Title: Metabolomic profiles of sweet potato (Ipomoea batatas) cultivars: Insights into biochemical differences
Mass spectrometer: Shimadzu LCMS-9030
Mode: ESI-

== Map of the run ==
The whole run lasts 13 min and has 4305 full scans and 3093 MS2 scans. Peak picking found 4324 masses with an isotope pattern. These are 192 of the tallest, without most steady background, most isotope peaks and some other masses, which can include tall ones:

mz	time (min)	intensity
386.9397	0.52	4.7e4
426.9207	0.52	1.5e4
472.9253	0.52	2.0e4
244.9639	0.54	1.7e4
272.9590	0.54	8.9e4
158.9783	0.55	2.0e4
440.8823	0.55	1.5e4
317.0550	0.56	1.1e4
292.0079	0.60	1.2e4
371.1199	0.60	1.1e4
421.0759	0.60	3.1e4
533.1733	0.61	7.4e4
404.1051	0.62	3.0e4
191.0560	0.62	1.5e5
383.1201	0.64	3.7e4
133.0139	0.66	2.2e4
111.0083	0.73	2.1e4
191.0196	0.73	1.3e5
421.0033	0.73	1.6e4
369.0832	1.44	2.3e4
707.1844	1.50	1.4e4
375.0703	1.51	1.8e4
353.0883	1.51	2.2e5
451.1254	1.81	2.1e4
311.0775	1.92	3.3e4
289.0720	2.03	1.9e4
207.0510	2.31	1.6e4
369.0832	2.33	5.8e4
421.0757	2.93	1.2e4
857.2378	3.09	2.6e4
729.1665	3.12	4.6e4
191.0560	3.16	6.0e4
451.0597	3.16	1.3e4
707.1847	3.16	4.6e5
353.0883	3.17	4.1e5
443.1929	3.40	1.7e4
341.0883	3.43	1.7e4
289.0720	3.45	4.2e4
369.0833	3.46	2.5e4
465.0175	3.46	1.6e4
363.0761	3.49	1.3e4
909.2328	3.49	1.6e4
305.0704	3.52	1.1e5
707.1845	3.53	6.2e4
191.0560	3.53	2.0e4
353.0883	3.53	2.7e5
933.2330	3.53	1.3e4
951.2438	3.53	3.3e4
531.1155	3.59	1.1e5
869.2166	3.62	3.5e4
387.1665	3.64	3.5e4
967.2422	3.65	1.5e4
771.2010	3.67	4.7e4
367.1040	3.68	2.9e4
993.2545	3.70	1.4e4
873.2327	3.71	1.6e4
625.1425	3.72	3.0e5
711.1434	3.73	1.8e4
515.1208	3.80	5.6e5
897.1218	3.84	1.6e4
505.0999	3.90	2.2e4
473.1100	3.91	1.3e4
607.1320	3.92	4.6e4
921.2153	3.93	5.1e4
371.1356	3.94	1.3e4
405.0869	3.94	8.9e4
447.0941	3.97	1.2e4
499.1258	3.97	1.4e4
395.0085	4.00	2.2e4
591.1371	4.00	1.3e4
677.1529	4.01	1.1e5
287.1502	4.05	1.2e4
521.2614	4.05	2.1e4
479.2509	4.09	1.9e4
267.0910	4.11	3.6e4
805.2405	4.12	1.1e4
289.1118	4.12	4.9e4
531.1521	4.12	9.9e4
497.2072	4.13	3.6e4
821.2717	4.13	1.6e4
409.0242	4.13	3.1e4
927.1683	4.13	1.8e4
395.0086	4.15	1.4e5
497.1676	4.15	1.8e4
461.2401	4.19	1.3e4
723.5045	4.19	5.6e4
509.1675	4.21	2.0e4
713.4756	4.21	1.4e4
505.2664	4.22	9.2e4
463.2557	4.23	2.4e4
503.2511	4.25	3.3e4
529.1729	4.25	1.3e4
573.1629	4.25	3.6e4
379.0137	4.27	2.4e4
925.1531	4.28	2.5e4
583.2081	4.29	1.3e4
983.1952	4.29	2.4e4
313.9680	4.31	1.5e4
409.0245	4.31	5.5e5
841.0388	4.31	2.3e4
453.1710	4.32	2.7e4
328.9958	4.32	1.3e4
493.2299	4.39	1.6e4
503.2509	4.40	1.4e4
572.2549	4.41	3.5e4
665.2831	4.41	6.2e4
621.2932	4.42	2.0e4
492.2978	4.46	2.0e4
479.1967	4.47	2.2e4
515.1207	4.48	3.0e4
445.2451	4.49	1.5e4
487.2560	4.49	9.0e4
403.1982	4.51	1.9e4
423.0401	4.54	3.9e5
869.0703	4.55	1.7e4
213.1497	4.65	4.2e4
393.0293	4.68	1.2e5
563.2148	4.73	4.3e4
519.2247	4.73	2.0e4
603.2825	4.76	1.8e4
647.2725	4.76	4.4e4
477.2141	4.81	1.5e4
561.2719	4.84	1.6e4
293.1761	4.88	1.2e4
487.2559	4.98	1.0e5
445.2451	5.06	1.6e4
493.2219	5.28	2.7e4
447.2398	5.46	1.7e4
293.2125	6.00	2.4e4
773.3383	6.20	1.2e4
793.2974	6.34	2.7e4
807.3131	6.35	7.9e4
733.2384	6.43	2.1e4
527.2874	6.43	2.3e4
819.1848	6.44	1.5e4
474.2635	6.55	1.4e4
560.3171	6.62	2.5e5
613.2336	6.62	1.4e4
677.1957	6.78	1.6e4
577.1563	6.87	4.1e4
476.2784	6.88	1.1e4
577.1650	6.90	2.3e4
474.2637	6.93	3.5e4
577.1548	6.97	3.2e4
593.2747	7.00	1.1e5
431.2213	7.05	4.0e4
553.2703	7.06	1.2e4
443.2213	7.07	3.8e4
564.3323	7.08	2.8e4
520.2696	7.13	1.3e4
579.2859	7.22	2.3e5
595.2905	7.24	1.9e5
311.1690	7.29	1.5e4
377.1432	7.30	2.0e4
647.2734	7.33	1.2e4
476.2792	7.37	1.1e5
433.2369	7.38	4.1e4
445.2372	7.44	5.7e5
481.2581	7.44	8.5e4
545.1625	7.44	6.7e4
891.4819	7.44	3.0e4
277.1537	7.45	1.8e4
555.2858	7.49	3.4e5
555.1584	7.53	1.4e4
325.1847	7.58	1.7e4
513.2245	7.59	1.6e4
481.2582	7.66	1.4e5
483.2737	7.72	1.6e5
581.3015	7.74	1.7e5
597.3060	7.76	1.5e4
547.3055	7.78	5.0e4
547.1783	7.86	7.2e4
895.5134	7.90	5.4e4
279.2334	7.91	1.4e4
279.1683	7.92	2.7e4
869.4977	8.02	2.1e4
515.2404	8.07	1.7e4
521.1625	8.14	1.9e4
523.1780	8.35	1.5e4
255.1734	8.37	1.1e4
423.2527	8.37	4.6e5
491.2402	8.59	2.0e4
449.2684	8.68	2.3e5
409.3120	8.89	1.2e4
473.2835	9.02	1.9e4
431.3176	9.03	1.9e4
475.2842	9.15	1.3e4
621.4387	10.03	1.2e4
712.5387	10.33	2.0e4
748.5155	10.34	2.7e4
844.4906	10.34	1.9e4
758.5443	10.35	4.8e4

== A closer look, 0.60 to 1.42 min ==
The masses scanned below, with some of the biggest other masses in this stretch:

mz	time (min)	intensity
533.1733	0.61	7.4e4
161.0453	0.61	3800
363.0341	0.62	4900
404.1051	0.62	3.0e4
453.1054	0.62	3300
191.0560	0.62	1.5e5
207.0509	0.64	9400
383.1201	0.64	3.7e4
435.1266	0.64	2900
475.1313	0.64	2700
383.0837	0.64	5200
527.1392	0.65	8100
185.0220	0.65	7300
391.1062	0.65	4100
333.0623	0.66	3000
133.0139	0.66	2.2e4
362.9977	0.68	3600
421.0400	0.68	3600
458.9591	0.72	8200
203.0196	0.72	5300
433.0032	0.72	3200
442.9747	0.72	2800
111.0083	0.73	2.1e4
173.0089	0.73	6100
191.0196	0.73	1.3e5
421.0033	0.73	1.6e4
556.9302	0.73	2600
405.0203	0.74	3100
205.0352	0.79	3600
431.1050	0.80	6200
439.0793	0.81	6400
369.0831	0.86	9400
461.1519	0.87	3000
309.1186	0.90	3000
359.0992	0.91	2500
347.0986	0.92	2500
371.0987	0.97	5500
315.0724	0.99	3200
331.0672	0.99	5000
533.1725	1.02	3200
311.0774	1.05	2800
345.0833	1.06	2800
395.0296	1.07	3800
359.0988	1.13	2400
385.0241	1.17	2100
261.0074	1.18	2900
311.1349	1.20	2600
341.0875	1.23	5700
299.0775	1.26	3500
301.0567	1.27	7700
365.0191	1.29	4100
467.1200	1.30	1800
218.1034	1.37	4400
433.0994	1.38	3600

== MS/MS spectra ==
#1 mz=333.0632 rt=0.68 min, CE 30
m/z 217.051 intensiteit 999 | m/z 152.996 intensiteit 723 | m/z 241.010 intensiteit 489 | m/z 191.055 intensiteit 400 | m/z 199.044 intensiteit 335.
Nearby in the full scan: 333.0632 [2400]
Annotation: Tentative composition C16H13O8-. A better scan would help confirm this.

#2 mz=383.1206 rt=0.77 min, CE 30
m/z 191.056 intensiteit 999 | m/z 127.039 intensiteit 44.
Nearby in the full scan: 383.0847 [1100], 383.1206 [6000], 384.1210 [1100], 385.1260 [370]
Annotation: Ion formula C14H23O12-; adduct and structure open.
Peak formulas, by exact mass: 191.056: C7H11O6-; 127.039: C6H7O3-

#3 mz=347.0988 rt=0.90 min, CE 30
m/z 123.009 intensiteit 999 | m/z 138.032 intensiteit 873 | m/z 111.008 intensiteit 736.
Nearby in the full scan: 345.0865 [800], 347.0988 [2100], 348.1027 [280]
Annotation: Ion formula C14H19O10-; adduct and structure open.
Peak formulas, by exact mass: 138.032: C7H6O3-•; 111.008: C5H3O3-

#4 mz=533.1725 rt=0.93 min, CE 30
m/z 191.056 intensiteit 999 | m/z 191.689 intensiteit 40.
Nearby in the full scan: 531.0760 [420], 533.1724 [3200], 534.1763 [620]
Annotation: Tentative composition C19H33O17-. A better scan would help confirm this.
Peak formulas, by exact mass: 191.056: C7H11O6-

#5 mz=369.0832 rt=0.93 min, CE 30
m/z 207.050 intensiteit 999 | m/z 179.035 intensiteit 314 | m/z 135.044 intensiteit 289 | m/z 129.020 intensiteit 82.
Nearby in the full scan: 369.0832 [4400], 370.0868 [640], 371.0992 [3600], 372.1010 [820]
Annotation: Ion C16H17O10-, likely [M-H]- of C16H18O10; structure open.
Peak formulas, by exact mass: 207.050: C7H11O7-; 179.035: C9H7O4-; 135.044: C8H7O2-; 129.020: C5H5O4-
Candidates for C16H18O10 [M-H]-, with the chance of each: O=C(C=Cc1ccc(O)c(O)c1)OC1CC(O)(C(=O)O)C(O)C(O)C1O: 0.21; O=C(C=Cc1ccc(O)c(O)c1)OC1C(O)C(O)CC(O)(C(=O)O)C1O (in silico): 0.09; other: 0.70

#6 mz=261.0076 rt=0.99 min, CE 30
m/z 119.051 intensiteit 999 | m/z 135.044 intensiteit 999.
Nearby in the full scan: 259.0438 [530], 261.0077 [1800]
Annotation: Tentative composition C9H9O7S-. A better scan would help confirm this.
Peak formulas, by exact mass: 135.044: C8H7O2-; 119.051: C8H7O-
Candidates for C9H10O7S [M-H]-, with the chance of each: Dihydro caffeic acid 3-O-sulfate, O=C(O)CCc1ccc(O)c(OS(=O)(=O)O)c1: 0.09; Tichocarpol A, O=C(O)C(Cc1ccc(O)cc1)OS(=O)(=O)O: 0.03; other: 0.88

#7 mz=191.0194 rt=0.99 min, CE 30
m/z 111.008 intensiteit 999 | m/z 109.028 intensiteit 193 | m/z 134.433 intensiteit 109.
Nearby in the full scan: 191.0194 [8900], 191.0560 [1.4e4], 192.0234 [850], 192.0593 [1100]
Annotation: Ion C6H7O7-, likely [M-H]- of C6H8O7; structure open. A better scan would help confirm this. The spectrum may be mixed.
Peak formulas, by exact mass: 111.008: C5H3O3- loss of CH4O4
Candidates for C6H8O7 [M-H]-, with the chance of each: Citric acid, O=C(O)CC(O)(CC(=O)O)C(=O)O: 0.43; Glucaro-1,4-lactone, O=C1OC(C(O)C(=O)O)C(O)C1O: 0.06; other: 0.51

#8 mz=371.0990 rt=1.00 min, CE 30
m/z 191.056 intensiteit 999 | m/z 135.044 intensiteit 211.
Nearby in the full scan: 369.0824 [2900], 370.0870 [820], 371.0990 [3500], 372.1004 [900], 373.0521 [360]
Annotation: Ion C16H19O10-, likely [M-H]- of C16H20O10; structure open.
Peak formulas, by exact mass: 191.056: C7H11O6-; 135.044: C8H7O2-
Candidates for C16H20O10 [M-H]-, with the chance of each: O=C(CC(O)c1ccc(O)c(O)c1)OC1CC(O)(C(=O)O)CC(O)C1O: 0.25; O=C(O)C(Cc1ccc(O)c(O)c1)OC1CC(O)(C(=O)O)CC(O)C1O: 0.03; other: 0.72

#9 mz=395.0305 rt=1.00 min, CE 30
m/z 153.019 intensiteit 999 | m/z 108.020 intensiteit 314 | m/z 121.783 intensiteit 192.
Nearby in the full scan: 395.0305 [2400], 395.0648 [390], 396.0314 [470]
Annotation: Ion C13H15O12S-, likely [M-H]- of C13H16O12S; structure open. A better scan would help confirm this.
Peak formulas, by exact mass: 153.019: C7H5O4-

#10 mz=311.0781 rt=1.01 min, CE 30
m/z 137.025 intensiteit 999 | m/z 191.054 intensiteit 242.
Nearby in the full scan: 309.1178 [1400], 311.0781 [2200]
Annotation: Tentative composition C14H15O8-.
Peak formulas, by exact mass: 137.025: C7H5O3-

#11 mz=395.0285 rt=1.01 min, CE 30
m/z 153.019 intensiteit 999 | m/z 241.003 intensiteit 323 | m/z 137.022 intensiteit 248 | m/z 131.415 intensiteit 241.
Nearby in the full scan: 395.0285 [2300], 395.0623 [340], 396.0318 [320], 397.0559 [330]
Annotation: Ion formula C13H15O12S-; adduct and structure open. A better scan would help confirm this.
Peak formulas, by exact mass: 153.019: C7H5O4-

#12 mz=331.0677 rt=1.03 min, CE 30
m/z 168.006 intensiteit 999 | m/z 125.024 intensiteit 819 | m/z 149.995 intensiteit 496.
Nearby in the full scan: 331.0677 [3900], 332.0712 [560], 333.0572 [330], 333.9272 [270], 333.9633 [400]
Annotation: Ion C13H15O10-, likely [M-H]- of C13H16O10; structure open.
Peak formulas, by exact mass: 168.006: C7H4O5-•; 125.024: C6H5O3-

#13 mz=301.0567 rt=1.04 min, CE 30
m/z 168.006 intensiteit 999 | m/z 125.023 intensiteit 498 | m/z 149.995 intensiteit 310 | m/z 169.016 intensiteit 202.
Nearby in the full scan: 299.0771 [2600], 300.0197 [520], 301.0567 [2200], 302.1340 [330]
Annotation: Ion C12H13O9-, likely [M-H]- of C12H14O9; structure open.
Peak formulas, by exact mass: 168.006: C7H4O5-•; 125.023: C6H5O3-

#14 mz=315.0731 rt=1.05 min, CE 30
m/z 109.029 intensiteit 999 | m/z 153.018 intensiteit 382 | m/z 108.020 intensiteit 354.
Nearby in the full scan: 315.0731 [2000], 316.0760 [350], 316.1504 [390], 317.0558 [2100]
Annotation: Tentatively 2,3-dihydroxybenzoic acid 3-O-glucoside, O=C(O)c1cccc(OC2OC(CO)C(O)C(O)C2O)c1O or a related isomer (C13H16O9, [M-H]-). Class: Organooxygen compounds. A better scan would help confirm this.
Peak formulas, by exact mass: 109.029: C6H5O2-
Candidates for C13H16O9 [M-H]-, with the chance of each: 2,3-dihydroxybenzoic acid 3-O-glucoside, O=C(O)c1cccc(OC2OC(CO)C(O)C(O)C2O)c1O: 0.17; Protocatechuic acid 3-glucoside, O=C(O)c1ccc(O)c(OC2OC(CO)C(O)C(O)C2O)c1: 0.08; Protocatechuic acid 4-O-beta-glucoside, O=C(O)c1ccc(OC2OC(CO)C(O)C(O)C2O)c(O)c1: 0.05; other: 0.70

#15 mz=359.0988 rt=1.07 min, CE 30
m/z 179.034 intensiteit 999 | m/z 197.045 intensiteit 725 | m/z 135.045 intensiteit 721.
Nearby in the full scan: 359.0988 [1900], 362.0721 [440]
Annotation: Tentatively O=C(O)C(O)Cc1ccc(OC2OC(CO)C(O)C(O)C2O)c(O)c1 or a related isomer (C15H20O10, [M-H]-).
Peak formulas, by exact mass: 197.045: C9H9O5-; 179.034: C9H7O4-; 135.045: C8H7O2-

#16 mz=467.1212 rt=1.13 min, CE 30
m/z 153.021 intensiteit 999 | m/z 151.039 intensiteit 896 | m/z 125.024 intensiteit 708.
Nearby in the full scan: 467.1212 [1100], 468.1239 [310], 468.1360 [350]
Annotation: Tentative composition C21H23O12-.
Peak formulas, by exact mass: 151.039: C8H7O3-; 125.024: C6H5O3-

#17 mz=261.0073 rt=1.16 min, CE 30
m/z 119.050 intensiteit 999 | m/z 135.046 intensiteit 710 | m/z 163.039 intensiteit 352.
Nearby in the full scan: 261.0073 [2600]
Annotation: Tentative composition C9H9O7S-. A better scan would help confirm this.

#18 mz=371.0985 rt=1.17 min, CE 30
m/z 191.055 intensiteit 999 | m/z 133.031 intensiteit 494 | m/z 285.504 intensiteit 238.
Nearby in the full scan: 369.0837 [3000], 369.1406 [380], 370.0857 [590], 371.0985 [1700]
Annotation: Ion C16H19O10-, likely [M-H]- of C16H20O10; structure open. A better scan would help confirm this.
Peak formulas, by exact mass: 191.055: C7H11O6-
Candidates for C16H20O10 [M-H]-, with the chance of each: O=C(CC(O)c1ccc(O)c(O)c1)OC1CC(O)(C(=O)O)CC(O)C1O: 0.12; O=C(CC(O)c1ccc(O)c(O)c1)OC1C(O)CC(O)(C(=O)O)CC1O: 0.05; O=C(O)C(Cc1ccc(O)c(O)c1)OC1CC(O)(C(=O)O)CC(O)C1O: 0.04; other: 0.79

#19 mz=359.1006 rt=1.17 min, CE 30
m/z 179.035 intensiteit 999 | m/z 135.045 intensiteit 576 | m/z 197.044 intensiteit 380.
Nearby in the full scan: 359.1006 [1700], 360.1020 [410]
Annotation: Tentatively O=C(O)C(O)Cc1ccc(OC2OC(CO)C(O)C(O)C2O)c(O)c1 or a related isomer (C15H20O10, [M-H]-).
Peak formulas, by exact mass: 179.035: C9H7O4-; 135.045: C8H7O2-

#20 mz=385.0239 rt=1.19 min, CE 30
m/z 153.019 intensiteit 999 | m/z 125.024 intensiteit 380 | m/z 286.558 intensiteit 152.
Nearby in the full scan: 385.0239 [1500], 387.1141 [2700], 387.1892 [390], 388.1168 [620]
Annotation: Tentative composition C15H13O10S-. A better scan would help confirm this.
Peak formulas, by exact mass: 153.019: C7H5O4-; 125.024: C6H5O3-

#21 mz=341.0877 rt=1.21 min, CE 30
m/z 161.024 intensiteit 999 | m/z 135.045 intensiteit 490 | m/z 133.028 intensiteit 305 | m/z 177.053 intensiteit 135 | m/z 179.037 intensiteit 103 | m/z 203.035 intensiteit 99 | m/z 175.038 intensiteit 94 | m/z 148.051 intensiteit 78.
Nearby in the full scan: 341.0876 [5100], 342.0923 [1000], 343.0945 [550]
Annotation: Tentatively O=C(C=Cc1ccc(O)c(O)c1)OC1C(O)OC(CO)C(O)C1O or a related isomer (C15H18O9, [M-H]-). Class: Cinnamic acids and derivatives.
Peak formulas, by exact mass: 203.035: C11H7O4-; 161.024: C9H5O3-; 135.045: C8H7O2-
Candidates for C15H18O9 [M-H]-, with the chance of each: O=C(C=Cc1ccc(O)c(O)c1)OC1C(O)OC(CO)C(O)C1O: 0.18; other: 0.82

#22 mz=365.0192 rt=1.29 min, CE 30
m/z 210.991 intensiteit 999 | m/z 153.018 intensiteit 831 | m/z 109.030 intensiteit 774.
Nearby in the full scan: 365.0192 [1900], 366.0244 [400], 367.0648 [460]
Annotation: Ion formula C12H13O11S-; adduct and structure open. A better scan would help confirm this.
Peak formulas, by exact mass: 210.991: C5H7O7S-; 109.030: C6H5O2-

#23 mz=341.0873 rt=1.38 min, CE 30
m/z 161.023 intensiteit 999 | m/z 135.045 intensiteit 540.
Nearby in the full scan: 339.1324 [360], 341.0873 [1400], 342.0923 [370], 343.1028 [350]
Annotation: Ion C15H17O9-, likely [M-H]- of C15H18O9; structure open.

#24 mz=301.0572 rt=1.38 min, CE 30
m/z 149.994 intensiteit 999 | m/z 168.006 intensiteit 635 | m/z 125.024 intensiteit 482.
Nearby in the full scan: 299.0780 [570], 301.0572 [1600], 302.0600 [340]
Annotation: Ion C12H13O9-, likely [M-H]- of C12H14O9; structure open.
Peak formulas, by exact mass: 168.006: C7H4O5-•; 125.024: C6H5O3-

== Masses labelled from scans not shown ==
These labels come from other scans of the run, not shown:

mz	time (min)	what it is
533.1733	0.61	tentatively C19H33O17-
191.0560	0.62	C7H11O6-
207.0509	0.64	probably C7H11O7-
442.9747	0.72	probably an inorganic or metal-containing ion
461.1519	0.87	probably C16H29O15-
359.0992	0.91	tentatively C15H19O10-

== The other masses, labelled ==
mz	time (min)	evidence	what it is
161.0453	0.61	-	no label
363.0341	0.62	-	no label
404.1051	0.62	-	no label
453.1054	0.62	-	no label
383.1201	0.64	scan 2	C14H23O12-
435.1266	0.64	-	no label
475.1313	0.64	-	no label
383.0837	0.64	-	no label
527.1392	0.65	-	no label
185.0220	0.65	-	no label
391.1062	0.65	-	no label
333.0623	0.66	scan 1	tentatively C16H13O8-
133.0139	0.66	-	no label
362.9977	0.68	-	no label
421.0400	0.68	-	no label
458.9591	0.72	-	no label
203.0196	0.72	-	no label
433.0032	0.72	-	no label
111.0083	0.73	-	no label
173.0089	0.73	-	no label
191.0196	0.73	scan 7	probably C6H8O7 [M-H]- (the spectrum may be mixed)
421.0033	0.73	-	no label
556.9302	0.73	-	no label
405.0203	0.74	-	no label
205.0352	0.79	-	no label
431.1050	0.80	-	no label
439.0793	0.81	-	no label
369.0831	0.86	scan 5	probably C16H18O10 [M-H]-
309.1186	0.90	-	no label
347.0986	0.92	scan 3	C14H19O10-
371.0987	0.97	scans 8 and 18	probably C16H20O10 [M-H]-
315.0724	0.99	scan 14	tentatively 2,3-dihydroxybenzoic acid 3-O-glucoside or an isomer, C13H16O9 [M-H]-
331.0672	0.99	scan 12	probably C13H16O10 [M-H]-
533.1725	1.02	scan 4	tentatively C19H33O17-
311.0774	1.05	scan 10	tentatively C14H15O8-
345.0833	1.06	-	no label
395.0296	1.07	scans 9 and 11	probably C13H16O12S [M-H]-
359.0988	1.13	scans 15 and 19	tentatively O=C(O)C(O)Cc1ccc(OC2OC(CO)C(O)C(O)C2O)c(O)c1 or an isomer, C15H20O10 [M-H]-
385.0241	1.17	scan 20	tentatively C15H13O10S-
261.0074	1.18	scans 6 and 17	tentatively C9H9O7S-
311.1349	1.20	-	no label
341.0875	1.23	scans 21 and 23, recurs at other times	tentatively O=C(C=Cc1ccc(O)c(O)c1)OC1C(O)OC(CO)C(O)C1O or an isomer, C15H18O9 [M-H]- (perhaps background, or a peak's tail)
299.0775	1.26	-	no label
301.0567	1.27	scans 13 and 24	probably C12H14O9 [M-H]-
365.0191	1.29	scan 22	probably C12H13O11S-
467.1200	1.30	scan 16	tentatively C21H23O12-
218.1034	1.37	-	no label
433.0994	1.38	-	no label